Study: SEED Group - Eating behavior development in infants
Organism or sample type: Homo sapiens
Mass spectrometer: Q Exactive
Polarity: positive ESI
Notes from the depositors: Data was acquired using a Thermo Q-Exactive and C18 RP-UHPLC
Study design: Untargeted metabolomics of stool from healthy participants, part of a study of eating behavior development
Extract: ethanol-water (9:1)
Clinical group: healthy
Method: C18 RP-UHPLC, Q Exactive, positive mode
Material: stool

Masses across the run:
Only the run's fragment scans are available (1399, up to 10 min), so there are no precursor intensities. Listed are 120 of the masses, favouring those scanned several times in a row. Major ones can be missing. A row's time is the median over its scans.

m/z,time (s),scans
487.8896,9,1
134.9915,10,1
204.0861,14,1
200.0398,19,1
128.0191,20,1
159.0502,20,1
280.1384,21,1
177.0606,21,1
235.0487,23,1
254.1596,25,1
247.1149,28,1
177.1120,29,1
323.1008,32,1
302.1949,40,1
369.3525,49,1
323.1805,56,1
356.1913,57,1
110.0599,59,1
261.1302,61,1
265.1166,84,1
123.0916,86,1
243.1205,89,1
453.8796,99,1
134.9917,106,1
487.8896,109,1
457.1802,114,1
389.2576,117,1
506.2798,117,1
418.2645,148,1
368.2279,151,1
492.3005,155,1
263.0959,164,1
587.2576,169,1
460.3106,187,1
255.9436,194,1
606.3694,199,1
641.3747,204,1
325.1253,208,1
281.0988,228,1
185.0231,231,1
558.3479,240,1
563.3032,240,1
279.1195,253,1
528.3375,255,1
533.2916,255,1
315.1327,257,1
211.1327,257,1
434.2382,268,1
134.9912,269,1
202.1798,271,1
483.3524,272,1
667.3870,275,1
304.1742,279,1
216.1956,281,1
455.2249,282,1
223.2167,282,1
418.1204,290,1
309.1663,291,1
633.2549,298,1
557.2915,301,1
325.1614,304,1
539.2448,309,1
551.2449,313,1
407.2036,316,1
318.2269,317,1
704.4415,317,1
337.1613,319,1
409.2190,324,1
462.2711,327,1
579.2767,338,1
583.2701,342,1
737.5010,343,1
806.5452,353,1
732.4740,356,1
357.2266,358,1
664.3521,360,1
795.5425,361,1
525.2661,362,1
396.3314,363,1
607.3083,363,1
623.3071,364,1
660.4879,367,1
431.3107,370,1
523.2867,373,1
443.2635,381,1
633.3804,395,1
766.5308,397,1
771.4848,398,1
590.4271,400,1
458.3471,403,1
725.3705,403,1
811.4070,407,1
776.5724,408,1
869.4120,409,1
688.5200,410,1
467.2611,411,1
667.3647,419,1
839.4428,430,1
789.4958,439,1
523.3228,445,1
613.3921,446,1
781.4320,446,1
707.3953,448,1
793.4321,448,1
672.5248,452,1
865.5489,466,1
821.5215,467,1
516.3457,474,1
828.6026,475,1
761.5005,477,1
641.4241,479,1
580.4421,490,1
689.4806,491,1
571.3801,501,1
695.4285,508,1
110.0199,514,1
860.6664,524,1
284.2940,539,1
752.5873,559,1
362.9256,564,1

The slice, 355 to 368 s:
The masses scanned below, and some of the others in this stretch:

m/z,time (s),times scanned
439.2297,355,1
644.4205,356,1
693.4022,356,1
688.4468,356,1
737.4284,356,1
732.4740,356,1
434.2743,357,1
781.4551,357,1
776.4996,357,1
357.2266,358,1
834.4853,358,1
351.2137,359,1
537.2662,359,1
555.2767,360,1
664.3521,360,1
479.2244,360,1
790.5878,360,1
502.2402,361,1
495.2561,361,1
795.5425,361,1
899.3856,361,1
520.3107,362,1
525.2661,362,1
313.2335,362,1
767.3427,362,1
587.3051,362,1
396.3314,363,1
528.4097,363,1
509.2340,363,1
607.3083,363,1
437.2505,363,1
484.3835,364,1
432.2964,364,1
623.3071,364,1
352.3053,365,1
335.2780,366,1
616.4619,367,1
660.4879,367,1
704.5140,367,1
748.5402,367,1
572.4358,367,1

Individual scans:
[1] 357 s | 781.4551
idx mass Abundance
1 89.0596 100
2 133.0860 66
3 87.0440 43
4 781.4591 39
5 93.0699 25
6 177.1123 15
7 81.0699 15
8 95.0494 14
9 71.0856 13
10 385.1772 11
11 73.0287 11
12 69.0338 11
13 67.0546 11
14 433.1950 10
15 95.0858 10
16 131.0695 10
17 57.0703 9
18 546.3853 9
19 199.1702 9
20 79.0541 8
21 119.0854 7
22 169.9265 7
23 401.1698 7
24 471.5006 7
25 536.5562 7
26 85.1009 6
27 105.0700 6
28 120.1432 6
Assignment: Ion C36H70NaO16+, likely [M+Na]+ of C36H70O16; structure open. This ion alone may not settle the call.
Peaks:
- m/z 57.0703 C4H9+
- m/z 67.0546 C5H7+
- m/z 69.0338 C4H5O+
- m/z 71.0856 C5H11+
- m/z 73.0287 C3H5O2+
- m/z 79.0541 C6H7+
- m/z 81.0699 C6H9+
- m/z 85.1009 C6H13+
- m/z 87.0440 C4H7O2+
- m/z 89.0596 C4H9O2+
- m/z 93.0699 C7H9+
- m/z 95.0494 C6H7O+
- m/z 95.0858 C7H11+
- m/z 105.0700 C8H9+
- m/z 119.0854 C9H11+
- m/z 131.0695 C6H11O3+
- m/z 177.1123 C8H17O4+
- m/z 781.4591 C36H70NaO16+ (precursor)

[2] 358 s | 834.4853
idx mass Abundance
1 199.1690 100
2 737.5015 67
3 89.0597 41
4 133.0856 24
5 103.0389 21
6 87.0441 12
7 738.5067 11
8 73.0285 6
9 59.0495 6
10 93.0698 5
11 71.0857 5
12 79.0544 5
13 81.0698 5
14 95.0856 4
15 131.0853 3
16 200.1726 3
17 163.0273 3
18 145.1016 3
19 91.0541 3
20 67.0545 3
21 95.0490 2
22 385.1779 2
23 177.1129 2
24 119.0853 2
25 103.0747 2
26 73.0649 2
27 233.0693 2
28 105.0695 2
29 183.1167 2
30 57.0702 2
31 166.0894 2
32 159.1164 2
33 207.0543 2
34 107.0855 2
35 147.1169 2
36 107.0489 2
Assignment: Small ions: 103.0389 C4H7O3+, 93.0698 C7H9+, 89.0597 C4H9O2+, 87.0441 C4H7O2+, 81.0698 C6H9+, 79.0544 C6H7+, 73.0285 C3H5O2+, 71.0857 C5H11+, 59.0495 C3H7O+.

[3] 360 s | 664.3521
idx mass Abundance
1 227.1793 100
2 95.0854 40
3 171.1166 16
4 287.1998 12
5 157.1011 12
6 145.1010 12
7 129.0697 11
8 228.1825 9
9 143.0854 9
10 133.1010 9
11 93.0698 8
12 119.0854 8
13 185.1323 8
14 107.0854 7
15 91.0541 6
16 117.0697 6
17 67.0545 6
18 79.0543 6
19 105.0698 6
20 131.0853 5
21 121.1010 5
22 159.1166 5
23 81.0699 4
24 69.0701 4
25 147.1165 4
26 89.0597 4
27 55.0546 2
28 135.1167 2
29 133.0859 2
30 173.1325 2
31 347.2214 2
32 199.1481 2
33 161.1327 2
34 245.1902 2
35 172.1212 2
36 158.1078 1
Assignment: Ranked ion formulas (unconfirmed): C31H54NO14+ 0.59. The first would be C31H50O14 as [M+NH4]+. If C31H54NO14+: fragment formulas: 287.1998 C19H27O2+, 227.1793 C17H23+, 185.1323 C14H17+, 171.1166 C13H15+, 159.1166 C12H15+, 157.1011 C12H13+, 145.1010 C11H13+, 143.0854 C11H11+, 131.0853 C10H11+, 129.0697 C10H9+, 121.1010 C9H13+, 119.0854 C9H11+, 117.0697 C9H9+, 107.0854 C8H11+, 105.0698 C8H9+, 95.0854 C7H11+, 93.0698 C7H9+, 91.0541 C7H7+, 81.0699 C6H9+, 79.0543 C6H7+, 69.0701 C5H9+, 67.0545 C5H7+.

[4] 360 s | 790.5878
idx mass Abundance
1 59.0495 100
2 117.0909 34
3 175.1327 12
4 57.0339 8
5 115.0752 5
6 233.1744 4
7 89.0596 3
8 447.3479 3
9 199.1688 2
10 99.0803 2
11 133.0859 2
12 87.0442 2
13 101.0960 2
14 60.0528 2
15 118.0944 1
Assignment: [M+NH4]+ of C39H80O14, probably CC(O)COC(C)COC(C)COC(C)COC(C)COC(C)COC(C)COC(C)COC(C)COC(C)COC(C)COC(C)COC(C)CO.
Possible structures for C39H80O14 [M+NH4]+ (probability):
- CC(O)COC(C)COC(C)COC(C)COC(C)COC(C)COC(C)COC(C)COC(C)COC(C)COC(C)COC(C)COC(C)CO (77%)
- something else (23%)
Peaks:
- m/z 57.0339 C3H5O+
- m/z 59.0495 C3H7O+
- m/z 115.0752 C6H11O2+
- m/z 117.0909 C6H13O2+
- m/z 175.1327 C9H19O3+

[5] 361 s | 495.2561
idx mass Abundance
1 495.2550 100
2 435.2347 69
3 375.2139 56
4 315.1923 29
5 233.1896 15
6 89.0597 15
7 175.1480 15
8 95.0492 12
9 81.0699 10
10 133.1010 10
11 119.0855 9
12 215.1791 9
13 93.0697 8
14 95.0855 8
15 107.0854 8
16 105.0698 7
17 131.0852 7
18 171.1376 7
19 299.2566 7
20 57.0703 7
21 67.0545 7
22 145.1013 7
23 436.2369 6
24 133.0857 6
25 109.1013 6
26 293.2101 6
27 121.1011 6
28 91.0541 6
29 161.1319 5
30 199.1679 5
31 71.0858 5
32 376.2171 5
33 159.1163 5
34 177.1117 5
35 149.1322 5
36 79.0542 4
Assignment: Ion C24H40NaO9+, likely [M+Na]+ of C24H40O9; structure open.
Peaks:
- m/z 57.0703 C4H9+
- m/z 67.0545 C5H7+
- m/z 71.0858 C5H11+
- m/z 79.0542 C6H7+
- m/z 81.0699 C6H9+
- m/z 89.0597 C4H9O2+
- m/z 91.0541 C7H7+
- m/z 93.0697 C7H9+
- m/z 95.0492 C6H7O+
- m/z 95.0855 C7H11+
- m/z 105.0698 C8H9+
- m/z 107.0854 C8H11+
- m/z 109.1013 C8H13+
- m/z 119.0855 C9H11+
- m/z 121.1011 C9H13+
- m/z 131.0852 C10H11+
- m/z 145.1013 C11H13+
- m/z 149.1322 C11H17+
- m/z 159.1163 C12H15+
- m/z 161.1319 C12H17+
- m/z 171.1376 C10H19O2+
- m/z 175.1480 C13H19+
- m/z 177.1117 C8H17O4+
- m/z 215.1791 C16H23+
- m/z 233.1896 C16H25O+
- m/z 293.2101 C18H29O3+
- m/z 299.2566 C18H35O3+
- m/z 315.1923 C18H28NaO3+
- m/z 375.2139 C20H32NaO5+
- m/z 435.2347 C22H36NaO7+ (C2H4O2 lost)
- m/z 495.2550 C24H40NaO9+ (precursor)

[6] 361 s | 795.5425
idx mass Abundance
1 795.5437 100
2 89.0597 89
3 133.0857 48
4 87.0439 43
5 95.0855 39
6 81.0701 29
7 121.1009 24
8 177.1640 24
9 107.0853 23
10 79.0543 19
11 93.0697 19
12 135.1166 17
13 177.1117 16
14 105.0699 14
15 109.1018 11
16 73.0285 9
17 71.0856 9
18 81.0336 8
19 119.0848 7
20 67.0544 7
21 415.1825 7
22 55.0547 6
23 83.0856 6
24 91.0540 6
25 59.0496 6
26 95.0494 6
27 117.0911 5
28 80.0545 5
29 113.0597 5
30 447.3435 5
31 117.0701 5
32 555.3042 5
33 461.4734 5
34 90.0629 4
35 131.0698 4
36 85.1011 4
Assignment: Appears at about the same time as scan 4, and the two masses fit one molecule, C39H80O14, as [M+NH4]+ there and [M+Na]+ here. [M+Na]+ of C39H80O14, probably CC(O)COC(C)COC(C)COC(C)COC(C)COC(C)COC(C)COC(C)COC(C)COC(C)COC(C)COC(C)COC(C)CO. Likely class: Organooxygen compounds. This ion alone may not settle the call.
Peaks:
- m/z 55.0547 C4H7+
- m/z 59.0496 C3H7O+
- m/z 67.0544 C5H7+
- m/z 71.0856 C5H11+
- m/z 73.0285 C3H5O2+
- m/z 79.0543 C6H7+
- m/z 81.0336 C5H5O+
- m/z 81.0701 C6H9+
- m/z 83.0856 C6H11+
- m/z 85.1011 C6H13+
- m/z 87.0439 C4H7O2+
- m/z 89.0597 C4H9O2+ from *COC(C)CO
- m/z 91.0540 C7H7+
- m/z 93.0697 C7H9+
- m/z 95.0494 C6H7O+
- m/z 95.0855 C7H11+
- m/z 105.0699 C8H9+
- m/z 107.0853 C8H11+
- m/z 109.1018 C8H13+
- m/z 113.0597 C6H9O2+
- m/z 117.0701 C9H9+
- m/z 117.0911 C6H13O2+
- m/z 119.0848 C9H11+
- m/z 121.1009 C9H13+
- m/z 131.0698 C6H11O3+
- m/z 135.1166 C10H15+
- m/z 177.1117 C8H17O4+
- m/z 177.1640 C13H21+
- m/z 415.1825 C16H31O12+
- m/z 795.5437 C39H80NaO14+ (precursor)

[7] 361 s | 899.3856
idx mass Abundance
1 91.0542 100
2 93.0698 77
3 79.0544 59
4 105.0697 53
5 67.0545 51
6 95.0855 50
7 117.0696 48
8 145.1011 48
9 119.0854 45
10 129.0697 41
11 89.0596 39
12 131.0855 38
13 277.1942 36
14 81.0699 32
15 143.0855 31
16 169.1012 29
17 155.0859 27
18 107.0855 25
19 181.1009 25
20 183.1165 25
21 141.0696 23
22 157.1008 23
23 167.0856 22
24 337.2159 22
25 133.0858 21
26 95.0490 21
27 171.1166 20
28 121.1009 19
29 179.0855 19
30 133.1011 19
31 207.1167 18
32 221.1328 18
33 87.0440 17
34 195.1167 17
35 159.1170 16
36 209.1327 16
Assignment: Small ions: 171.1166 C13H15+, 169.1012 C13H13+, 159.1170 C12H15+, 157.1008 C12H13+, 155.0859 C12H11+, 145.1011 C11H13+, 143.0855 C11H11+, 141.0696 C11H9+, 131.0855 C10H11+, 129.0697 C10H9+, 121.1009 C9H13+, 119.0854 C9H11+, 117.0696 C9H9+, 107.0855 C8H11+, 105.0697 C8H9+, 95.0855 C7H11+, 95.0490 C6H7O+, 93.0698 C7H9+, 91.0542 C7H7+, 89.0596 C4H9O2+, 87.0440 C4H7O2+, 81.0699 C6H9+, 79.0544 C6H7+, 67.0545 C5H7+.

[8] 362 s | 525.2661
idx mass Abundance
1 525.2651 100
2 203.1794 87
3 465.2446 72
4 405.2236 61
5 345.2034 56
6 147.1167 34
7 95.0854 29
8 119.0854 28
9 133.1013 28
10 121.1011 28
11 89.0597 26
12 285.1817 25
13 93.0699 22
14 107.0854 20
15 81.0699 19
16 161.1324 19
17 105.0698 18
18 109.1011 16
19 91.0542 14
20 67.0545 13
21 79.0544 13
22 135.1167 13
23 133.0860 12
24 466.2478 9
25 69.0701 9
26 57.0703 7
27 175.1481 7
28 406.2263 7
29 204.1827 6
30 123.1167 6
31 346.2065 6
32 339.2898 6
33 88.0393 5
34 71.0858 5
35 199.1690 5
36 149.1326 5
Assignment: Losses from the precursor: C2H4O2 to 465.2446, C6H12O6 to 345.2034. Small ions: 161.1324 C12H17+, 149.1326 C11H17+, 147.1167 C11H15+, 135.1167 C10H15+, 123.1167 C9H15+, 121.1011 C9H13+, 119.0854 C9H11+, 109.1011 C8H13+, 107.0854 C8H11+, 105.0698 C8H9+, 95.0854 C7H11+, 93.0699 C7H9+, 91.0542 C7H7+, 89.0597 C4H9O2+, 88.0393 C3H6NO2+, 81.0699 C6H9+, 79.0544 C6H7+, 71.0858 C5H11+, 69.0701 C5H9+, 67.0545 C5H7+, 57.0703 C4H9+.

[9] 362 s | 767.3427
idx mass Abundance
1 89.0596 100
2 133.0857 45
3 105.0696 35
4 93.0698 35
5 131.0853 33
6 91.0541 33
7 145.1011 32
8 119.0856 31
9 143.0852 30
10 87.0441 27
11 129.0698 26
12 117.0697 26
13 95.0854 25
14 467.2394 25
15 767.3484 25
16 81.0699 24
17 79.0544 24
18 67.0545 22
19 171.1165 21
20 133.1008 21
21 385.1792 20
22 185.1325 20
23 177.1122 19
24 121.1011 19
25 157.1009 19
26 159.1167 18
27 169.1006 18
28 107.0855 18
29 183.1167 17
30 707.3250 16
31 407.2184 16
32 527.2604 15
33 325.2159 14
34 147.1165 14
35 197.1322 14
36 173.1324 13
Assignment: Tentative composition C36H56NaO16+. This ion alone may not settle the call.
Peaks:
- m/z 67.0545 C5H7+
- m/z 79.0544 C6H7+
- m/z 81.0699 C6H9+
- m/z 87.0441 C4H7O2+
- m/z 89.0596 C4H9O2+
- m/z 91.0541 C7H7+
- m/z 93.0698 C7H9+
- m/z 95.0854 C7H11+
- m/z 105.0696 C8H9+
- m/z 107.0855 C8H11+
- m/z 117.0697 C9H9+
- m/z 119.0856 C9H11+
- m/z 121.1011 C9H13+
- m/z 129.0698 C10H9+
- m/z 131.0853 C10H11+
- m/z 143.0852 C11H11+
- m/z 145.1011 C11H13+
- m/z 147.1165 C11H15+
- m/z 157.1009 C12H13+
- m/z 159.1167 C12H15+
- m/z 169.1006 C13H13+
- m/z 171.1165 C13H15+
- m/z 173.1324 C13H17+
- m/z 177.1122 C8H17O4+
- m/z 183.1167 C14H15+
- m/z 185.1325 C14H17+
- m/z 197.1322 C15H17+
- m/z 325.2159 C22H29O2+
- m/z 385.1792 C26H25O3+
- m/z 407.2184 C24H32NaO4+
- m/z 467.2394 C26H36NaO6+
- m/z 527.2604 C28H40NaO8+
- m/z 707.3250 C34H52NaO14+ (C2H4O2 lost)
- m/z 767.3484 C36H56NaO16+ (precursor)

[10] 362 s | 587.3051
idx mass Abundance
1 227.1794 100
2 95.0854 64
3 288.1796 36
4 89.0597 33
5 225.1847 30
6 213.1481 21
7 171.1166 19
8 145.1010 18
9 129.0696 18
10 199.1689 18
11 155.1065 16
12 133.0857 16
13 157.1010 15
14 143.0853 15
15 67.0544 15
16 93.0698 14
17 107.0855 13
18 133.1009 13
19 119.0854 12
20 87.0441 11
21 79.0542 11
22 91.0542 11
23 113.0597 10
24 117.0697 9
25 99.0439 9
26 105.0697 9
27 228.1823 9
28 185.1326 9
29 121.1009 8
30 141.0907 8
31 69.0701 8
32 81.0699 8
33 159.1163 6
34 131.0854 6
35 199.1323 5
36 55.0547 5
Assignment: Tentative composition C29H47O12+.
Peaks:
- m/z 55.0547 C4H7+
- m/z 67.0544 C5H7+
- m/z 69.0701 C5H9+
- m/z 79.0542 C6H7+
- m/z 81.0699 C6H9+
- m/z 87.0441 C4H7O2+
- m/z 89.0597 C4H9O2+
- m/z 91.0542 C7H7+
- m/z 93.0698 C7H9+
- m/z 95.0854 C7H11+
- m/z 99.0439 C5H7O2+
- m/z 105.0697 C8H9+
- m/z 107.0855 C8H11+
- m/z 113.0597 C6H9O2+
- m/z 117.0697 C9H9+
- m/z 119.0854 C9H11+
- m/z 121.1009 C9H13+
- m/z 129.0696 C10H9+
- m/z 131.0854 C10H11+
- m/z 141.0907 C8H13O2+
- m/z 143.0853 C11H11+
- m/z 145.1010 C11H13+
- m/z 155.1065 C9H15O2+
- m/z 157.1010 C12H13+
- m/z 159.1163 C12H15+
- m/z 171.1166 C13H15+
- m/z 185.1326 C14H17+
- m/z 199.1323 C11H19O3+
- m/z 199.1689 C12H23O2+
- m/z 213.1481 C12H21O3+
- m/z 225.1847 C14H25O2+
- m/z 227.1794 C17H23+

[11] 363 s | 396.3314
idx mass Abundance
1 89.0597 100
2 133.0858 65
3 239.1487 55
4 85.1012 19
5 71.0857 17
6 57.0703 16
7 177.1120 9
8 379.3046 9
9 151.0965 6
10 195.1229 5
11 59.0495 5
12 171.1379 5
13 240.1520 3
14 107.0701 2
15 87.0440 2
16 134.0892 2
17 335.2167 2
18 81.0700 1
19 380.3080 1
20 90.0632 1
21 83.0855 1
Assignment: Tentatively 2-[2-[2-[2-(2-decoxyethoxy)ethoxy]ethoxy]ethoxy]ethanol, CCCCCCCCCCOCCOCCOCCOCCOCCO or a related isomer (C20H42O6, [M+NH4]+). Likely class: Organooxygen compounds.
Peaks:
- m/z 57.0703 C4H9+
- m/z 59.0495 C3H7O+
- m/z 71.0857 C5H11+
- m/z 85.1012 C6H13+
- m/z 89.0597 C4H9O2+
- m/z 151.0965 C6H15O4+
- m/z 171.1379 C10H19O2+
- m/z 177.1120 C8H17O4+
- m/z 195.1229 C8H19O5+
- m/z 239.1487 C10H23O6+
- m/z 379.3046 C20H43O6+ (NH3 lost)

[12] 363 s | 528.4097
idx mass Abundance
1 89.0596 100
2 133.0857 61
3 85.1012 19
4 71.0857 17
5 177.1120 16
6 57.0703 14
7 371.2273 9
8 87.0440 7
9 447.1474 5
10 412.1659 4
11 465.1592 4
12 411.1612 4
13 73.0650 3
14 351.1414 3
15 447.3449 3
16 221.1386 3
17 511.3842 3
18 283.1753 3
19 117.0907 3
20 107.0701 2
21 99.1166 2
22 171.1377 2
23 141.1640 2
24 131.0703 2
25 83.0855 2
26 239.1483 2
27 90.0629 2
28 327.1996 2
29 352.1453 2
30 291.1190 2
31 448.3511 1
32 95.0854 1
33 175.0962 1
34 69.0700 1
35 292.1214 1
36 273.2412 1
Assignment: Tentatively CCCCCCCCCCOCCOCCOCCOCCOCCOCCOCCOCCO or a related isomer (C26H54O9, [M+NH4]+).
Peaks:
- m/z 57.0703 C4H9+
- m/z 71.0857 C5H11+
- m/z 85.1012 C6H13+
- m/z 87.0440 C4H7O2+
- m/z 89.0596 C4H9O2+
- m/z 177.1120 C8H17O4+
- m/z 371.2273 C16H35O9+

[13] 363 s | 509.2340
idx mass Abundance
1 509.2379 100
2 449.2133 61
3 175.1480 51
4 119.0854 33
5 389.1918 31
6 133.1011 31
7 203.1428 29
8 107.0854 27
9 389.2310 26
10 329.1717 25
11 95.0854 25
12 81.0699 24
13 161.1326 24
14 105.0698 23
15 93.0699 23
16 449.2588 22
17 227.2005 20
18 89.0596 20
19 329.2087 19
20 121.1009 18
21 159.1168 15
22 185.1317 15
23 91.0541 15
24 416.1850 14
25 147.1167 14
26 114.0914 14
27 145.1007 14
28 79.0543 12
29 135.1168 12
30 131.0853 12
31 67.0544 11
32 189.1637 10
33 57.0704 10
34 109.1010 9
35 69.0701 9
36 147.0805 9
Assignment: Ion C24H38NaO10+, likely [M+Na]+ of C24H38O10; structure open. A better scan would help confirm this.
Peaks:
- m/z 57.0704 C4H9+
- m/z 67.0544 C5H7+
- m/z 69.0701 C5H9+
- m/z 79.0543 C6H7+
- m/z 81.0699 C6H9+
- m/z 89.0596 C4H9O2+
- m/z 91.0541 C7H7+
- m/z 93.0699 C7H9+
- m/z 95.0854 C7H11+
- m/z 105.0698 C8H9+
- m/z 107.0854 C8H11+
- m/z 109.1010 C8H13+
- m/z 119.0854 C9H11+
- m/z 121.1009 C9H13+
- m/z 131.0853 C10H11+
- m/z 135.1168 C10H15+
- m/z 145.1007 C11H13+
- m/z 147.0805 C10H11O+
- m/z 147.1167 C11H15+
- m/z 159.1168 C12H15+
- m/z 161.1326 C12H17+
- m/z 175.1480 C13H19+
- m/z 185.1317 C14H17+
- m/z 189.1637 C14H21+
- m/z 203.1428 C14H19O+
- m/z 227.2005 C14H27O2+
- m/z 329.1717 C18H26NaO4+
- m/z 329.2087 C19H30NaO3+
- m/z 389.1918 C20H30NaO6+
- m/z 449.2133 C22H34NaO8+ (C2H4O2 lost)
- m/z 509.2379 C24H38NaO10+ (precursor)

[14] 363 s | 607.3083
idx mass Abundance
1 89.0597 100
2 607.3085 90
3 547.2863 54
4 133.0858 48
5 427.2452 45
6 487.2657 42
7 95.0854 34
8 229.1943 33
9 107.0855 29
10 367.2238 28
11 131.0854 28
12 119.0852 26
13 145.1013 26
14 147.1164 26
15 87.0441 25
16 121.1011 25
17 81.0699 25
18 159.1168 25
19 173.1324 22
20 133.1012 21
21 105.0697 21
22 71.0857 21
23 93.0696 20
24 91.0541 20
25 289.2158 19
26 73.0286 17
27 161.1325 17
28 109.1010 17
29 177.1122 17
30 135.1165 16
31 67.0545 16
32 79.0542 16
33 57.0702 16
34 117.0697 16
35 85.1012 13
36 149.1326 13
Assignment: Ion C30H48NaO11+, likely [M+Na]+ of C30H48O11; structure open. This ion alone may not settle the call.
Peaks:
- m/z 57.0702 C4H9+
- m/z 67.0545 C5H7+
- m/z 71.0857 C5H11+
- m/z 73.0286 C3H5O2+
- m/z 79.0542 C6H7+
- m/z 81.0699 C6H9+
- m/z 85.1012 C6H13+
- m/z 87.0441 C4H7O2+
- m/z 89.0597 C4H9O2+
- m/z 91.0541 C7H7+
- m/z 93.0696 C7H9+
- m/z 95.0854 C7H11+
- m/z 105.0697 C8H9+
- m/z 107.0855 C8H11+
- m/z 109.1010 C8H13+
- m/z 117.0697 C9H9+
- m/z 119.0852 C9H11+
- m/z 121.1011 C9H13+
- m/z 131.0854 C10H11+
- m/z 135.1165 C10H15+
- m/z 145.1013 C11H13+
- m/z 147.1164 C11H15+
- m/z 149.1326 C11H17+
- m/z 159.1168 C12H15+
- m/z 161.1325 C12H17+
- m/z 173.1324 C13H17+
- m/z 177.1122 C8H17O4+
- m/z 229.1943 C17H25+
- m/z 289.2158 C19H29O2+
- m/z 367.2238 C22H32NaO3+
- m/z 427.2452 C24H36NaO5+
- m/z 487.2657 C26H40NaO7+
- m/z 547.2863 C28H44NaO9+ (C2H4O2 lost)
- m/z 607.3085 C30H48NaO11+ (precursor)

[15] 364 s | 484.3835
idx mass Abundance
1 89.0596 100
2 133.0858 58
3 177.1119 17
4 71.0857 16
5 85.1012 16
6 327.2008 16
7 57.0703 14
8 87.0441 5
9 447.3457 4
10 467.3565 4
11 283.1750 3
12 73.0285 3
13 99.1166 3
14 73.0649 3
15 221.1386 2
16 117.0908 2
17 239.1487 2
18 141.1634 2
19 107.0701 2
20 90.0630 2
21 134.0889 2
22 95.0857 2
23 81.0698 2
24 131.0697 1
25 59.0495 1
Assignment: Tentatively CCCCCCCCCCOCCOCCOCCOCCOCCOCCOCCO or a related isomer (C24H50O8, [M+NH4]+).
Peaks:
- m/z 57.0703 C4H9+
- m/z 71.0857 C5H11+
- m/z 85.1012 C6H13+
- m/z 87.0441 C4H7O2+
- m/z 89.0596 C4H9O2+
- m/z 177.1119 C8H17O4+
- m/z 327.2008 C14H31O8+

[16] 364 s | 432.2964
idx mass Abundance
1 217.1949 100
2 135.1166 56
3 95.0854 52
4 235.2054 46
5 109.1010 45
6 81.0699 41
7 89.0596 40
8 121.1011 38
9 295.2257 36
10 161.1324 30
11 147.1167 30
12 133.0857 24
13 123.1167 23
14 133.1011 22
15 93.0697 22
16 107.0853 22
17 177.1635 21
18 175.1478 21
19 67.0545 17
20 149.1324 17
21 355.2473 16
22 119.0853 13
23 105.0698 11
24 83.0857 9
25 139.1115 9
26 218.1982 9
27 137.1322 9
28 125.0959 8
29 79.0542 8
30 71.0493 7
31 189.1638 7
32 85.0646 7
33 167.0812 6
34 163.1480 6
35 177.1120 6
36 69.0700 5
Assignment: Ion C22H42NO7+, likely [M+NH4]+ of C22H38O7; structure open.
Peaks:
- m/z 67.0545 C5H7+
- m/z 69.0700 C5H9+
- m/z 71.0493 C4H7O+
- m/z 79.0542 C6H7+
- m/z 81.0699 C6H9+
- m/z 83.0857 C6H11+
- m/z 85.0646 C5H9O+
- m/z 89.0596 C4H9O2+
- m/z 93.0697 C7H9+
- m/z 95.0854 C7H11+
- m/z 105.0698 C8H9+
- m/z 107.0853 C8H11+
- m/z 109.1010 C8H13+
- m/z 119.0853 C9H11+
- m/z 121.1011 C9H13+
- m/z 123.1167 C9H15+
- m/z 125.0959 C8H13O+
- m/z 135.1166 C10H15+
- m/z 137.1322 C10H17+
- m/z 139.1115 C9H15O+
- m/z 147.1167 C11H15+
- m/z 149.1324 C11H17+
- m/z 161.1324 C12H17+
- m/z 163.1480 C12H19+
- m/z 175.1478 C13H19+
- m/z 177.1120 C8H17O4+
- m/z 177.1635 C13H21+
- m/z 189.1638 C14H21+
- m/z 217.1949 C16H25+
- m/z 235.2054 C16H27O+
- m/z 295.2257 C18H31O3+
- m/z 355.2473 C20H35O5+ (C2H7NO2 lost)

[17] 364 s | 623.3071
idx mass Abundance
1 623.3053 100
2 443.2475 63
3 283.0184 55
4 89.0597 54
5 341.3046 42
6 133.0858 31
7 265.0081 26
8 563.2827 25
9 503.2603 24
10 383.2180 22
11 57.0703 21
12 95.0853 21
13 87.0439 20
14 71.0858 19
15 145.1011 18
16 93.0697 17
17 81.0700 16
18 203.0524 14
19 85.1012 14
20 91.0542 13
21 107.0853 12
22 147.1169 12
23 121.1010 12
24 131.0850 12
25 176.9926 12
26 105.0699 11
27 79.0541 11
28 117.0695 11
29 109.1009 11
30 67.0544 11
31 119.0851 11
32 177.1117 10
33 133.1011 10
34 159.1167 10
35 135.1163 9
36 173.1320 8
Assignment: Small ions: 173.1320 C13H17+, 159.1167 C12H15+, 147.1169 C11H15+, 145.1011 C11H13+, 135.1163 C10H15+, 131.0850 C10H11+, 121.1010 C9H13+, 119.0851 C9H11+, 117.0695 C9H9+, 109.1009 C8H13+, 107.0853 C8H11+, 105.0699 C8H9+, 95.0853 C7H11+, 93.0697 C7H9+, 91.0542 C7H7+, 89.0597 C4H9O2+, 87.0439 C4H7O2+, 85.1012 C6H13+, 81.0700 C6H9+, 79.0541 C6H7+, 71.0858 C5H11+, 67.0544 C5H7+, 57.0703 C4H9+.

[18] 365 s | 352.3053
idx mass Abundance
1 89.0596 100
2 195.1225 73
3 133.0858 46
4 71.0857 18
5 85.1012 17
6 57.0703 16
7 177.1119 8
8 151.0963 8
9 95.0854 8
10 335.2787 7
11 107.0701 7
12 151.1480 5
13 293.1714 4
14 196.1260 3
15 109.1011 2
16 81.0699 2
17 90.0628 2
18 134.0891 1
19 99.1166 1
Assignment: Tentatively 2-[2-[2-(2-decoxyethoxy)ethoxy]ethoxy]ethanol, CCCCCCCCCCOCCOCCOCCOCCO or a related isomer (C18H38O5, [M+NH4]+).
Peaks:
- m/z 57.0703 C4H9+
- m/z 71.0857 C5H11+
- m/z 85.1012 C6H13+
- m/z 95.0854 C7H11+
- m/z 107.0701 C4H11O3+
- m/z 151.0963 C6H15O4+
- m/z 151.1480 C11H19+
- m/z 195.1225 C8H19O5+
- m/z 335.2787 C18H39O5+ (NH3 lost)

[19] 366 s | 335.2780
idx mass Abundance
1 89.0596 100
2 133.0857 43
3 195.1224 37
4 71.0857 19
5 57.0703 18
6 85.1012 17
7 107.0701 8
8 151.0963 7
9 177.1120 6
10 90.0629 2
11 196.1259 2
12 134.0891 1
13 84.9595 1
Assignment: Appears at about the same time as scan 18, and the two masses fit one molecule, C18H38O5, as [M+NH4]+ there and [M+H]+ here. Tentatively 2-[2-[2-(2-decoxyethoxy)ethoxy]ethoxy]ethanol, CCCCCCCCCCOCCOCCOCCOCCO or a related isomer (C18H38O5, [M+H]+).
Peaks:
- m/z 57.0703 C4H9+
- m/z 71.0857 C5H11+
- m/z 85.1012 C6H13+
- m/z 107.0701 C4H11O3+
- m/z 151.0963 C6H15O4+
- m/z 195.1224 C8H19O5+

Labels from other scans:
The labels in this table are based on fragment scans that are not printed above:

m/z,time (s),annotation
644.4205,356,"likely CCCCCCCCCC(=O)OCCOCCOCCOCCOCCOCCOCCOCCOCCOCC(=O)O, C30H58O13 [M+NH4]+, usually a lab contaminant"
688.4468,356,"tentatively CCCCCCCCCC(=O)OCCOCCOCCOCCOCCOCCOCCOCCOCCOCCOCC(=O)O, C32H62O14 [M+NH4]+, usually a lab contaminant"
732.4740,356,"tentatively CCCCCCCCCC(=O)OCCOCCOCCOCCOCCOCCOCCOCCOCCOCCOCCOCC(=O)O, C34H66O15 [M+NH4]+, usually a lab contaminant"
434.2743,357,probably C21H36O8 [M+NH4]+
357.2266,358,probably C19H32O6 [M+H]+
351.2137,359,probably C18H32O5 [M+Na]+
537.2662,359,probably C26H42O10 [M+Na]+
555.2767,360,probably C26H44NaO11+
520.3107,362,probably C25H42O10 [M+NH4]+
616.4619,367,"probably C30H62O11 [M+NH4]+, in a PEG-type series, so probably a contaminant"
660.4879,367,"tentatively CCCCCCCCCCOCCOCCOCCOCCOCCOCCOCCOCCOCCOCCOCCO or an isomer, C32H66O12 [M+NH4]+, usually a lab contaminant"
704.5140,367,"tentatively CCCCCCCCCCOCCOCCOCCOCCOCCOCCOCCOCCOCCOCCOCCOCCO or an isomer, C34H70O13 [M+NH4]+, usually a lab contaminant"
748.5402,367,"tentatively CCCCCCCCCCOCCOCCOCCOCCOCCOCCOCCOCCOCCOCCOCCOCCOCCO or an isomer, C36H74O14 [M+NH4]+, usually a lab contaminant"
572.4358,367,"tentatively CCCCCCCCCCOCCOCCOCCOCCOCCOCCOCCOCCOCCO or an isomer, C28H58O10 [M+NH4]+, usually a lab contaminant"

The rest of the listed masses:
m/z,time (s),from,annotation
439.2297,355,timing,probably [M+Na]+ of the molecule that gives 434.2743 (C21H36O8)
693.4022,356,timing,"probably [M+Na]+ of the molecule that gives 688.4468 (C32H62O14), usually a lab contaminant"
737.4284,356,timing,"probably [M+Na]+ of the molecule that gives 732.4740 (C34H66O15), usually a lab contaminant"
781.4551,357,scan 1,probably C36H70O16 [M+Na]+
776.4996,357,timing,probably [M+NH4]+ of the molecule that gives 781.4551 (C36H70O16)
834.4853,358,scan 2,unknown
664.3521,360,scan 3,unknown
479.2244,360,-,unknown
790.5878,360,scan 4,"likely CC(O)COC(C)COC(C)COC(C)COC(C)COC(C)COC(C)COC(C)COC(C)COC(C)COC(C)COC(C)COC(C)CO, C39H80O14 [M+NH4]+, usually a lab contaminant"
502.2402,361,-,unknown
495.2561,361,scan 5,probably C24H40O9 [M+Na]+
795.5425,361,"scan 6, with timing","probably [M+Na]+ of the molecule that gives 790.5878 (C39H80O14), usually a lab contaminant"
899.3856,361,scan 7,unknown
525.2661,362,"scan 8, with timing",probably [M+Na]+ of the molecule that gives 520.3107 (C25H42O10)
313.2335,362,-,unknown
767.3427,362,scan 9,tentatively C36H56NaO16+
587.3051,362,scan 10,tentatively C29H47O12+
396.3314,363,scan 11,"tentatively 2-[2-[2-[2-(2-decoxyethoxy)ethoxy]ethoxy]ethoxy]ethanol or an isomer, C20H42O6 [M+NH4]+, usually a lab contaminant"
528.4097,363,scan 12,"tentatively CCCCCCCCCCOCCOCCOCCOCCOCCOCCOCCOCCO or an isomer, C26H54O9 [M+NH4]+, usually a lab contaminant"
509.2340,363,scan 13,probably C24H38O10 [M+Na]+
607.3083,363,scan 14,probably C30H48O11 [M+Na]+
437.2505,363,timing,probably [M+Na]+ of the molecule that gives 432.2964 (C22H38O7)
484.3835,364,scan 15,"tentatively CCCCCCCCCCOCCOCCOCCOCCOCCOCCOCCO or an isomer, C24H50O8 [M+NH4]+, usually a lab contaminant"
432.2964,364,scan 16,probably C22H38O7 [M+NH4]+
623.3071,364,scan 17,unknown
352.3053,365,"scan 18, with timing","probably [M+NH4]+ of the molecule that gives 335.2780 (C18H38O5), usually a lab contaminant"
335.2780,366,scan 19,"tentatively 2-[2-[2-(2-decoxyethoxy)ethoxy]ethoxy]ethanol or an isomer, C18H38O5 [M+H]+, usually a lab contaminant"

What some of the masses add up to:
- At 356 s, 2 masses probably come from one molecule, tentatively CCCCCCCCCC(=O)OCCOCCOCCOCCOCCOCCOCCOCCOCCOCCOCC(=O)O (C32H62O14), usually a lab contaminant: 688.4468 [M+NH4]+ and 693.4022 [M+Na]+.
- At 356 s, 2 masses probably come from one molecule, tentatively CCCCCCCCCC(=O)OCCOCCOCCOCCOCCOCCOCCOCCOCCOCCOCCOCC(=O)O (C34H66O15), usually a lab contaminant: 732.4740 [M+NH4]+ and 737.4284 [M+Na]+.
- At 357 s, 2 masses probably come from one molecule, C21H36O8: 434.2743 [M+NH4]+ and 439.2297 [M+Na]+.
- At 357 s, 2 masses probably come from one molecule, C36H70O16: 781.4551 [M+Na]+ and 776.4996 [M+NH4]+.
- At 360 s, 2 masses probably come from one molecule, likely CC(O)COC(C)COC(C)COC(C)COC(C)COC(C)COC(C)COC(C)COC(C)COC(C)COC(C)COC(C)COC(C)CO (C39H80O14), usually a lab contaminant: 790.5878 [M+NH4]+ and 795.5425 [M+Na]+.
- At 362 s, 2 masses probably come from one molecule, C25H42O10: 520.3107 [M+NH4]+ and 525.2661 [M+Na]+.
- At 364 s, 2 masses probably come from one molecule, C22H38O7: 432.2964 [M+NH4]+ and 437.2505 [M+Na]+.
- At 366 s, 2 masses probably come from one molecule, tentatively 2-[2-[2-(2-decoxyethoxy)ethoxy]ethoxy]ethanol or an isomer (C18H38O5), usually a lab contaminant: 335.2780 [M+H]+ and 352.3053 [M+NH4]+.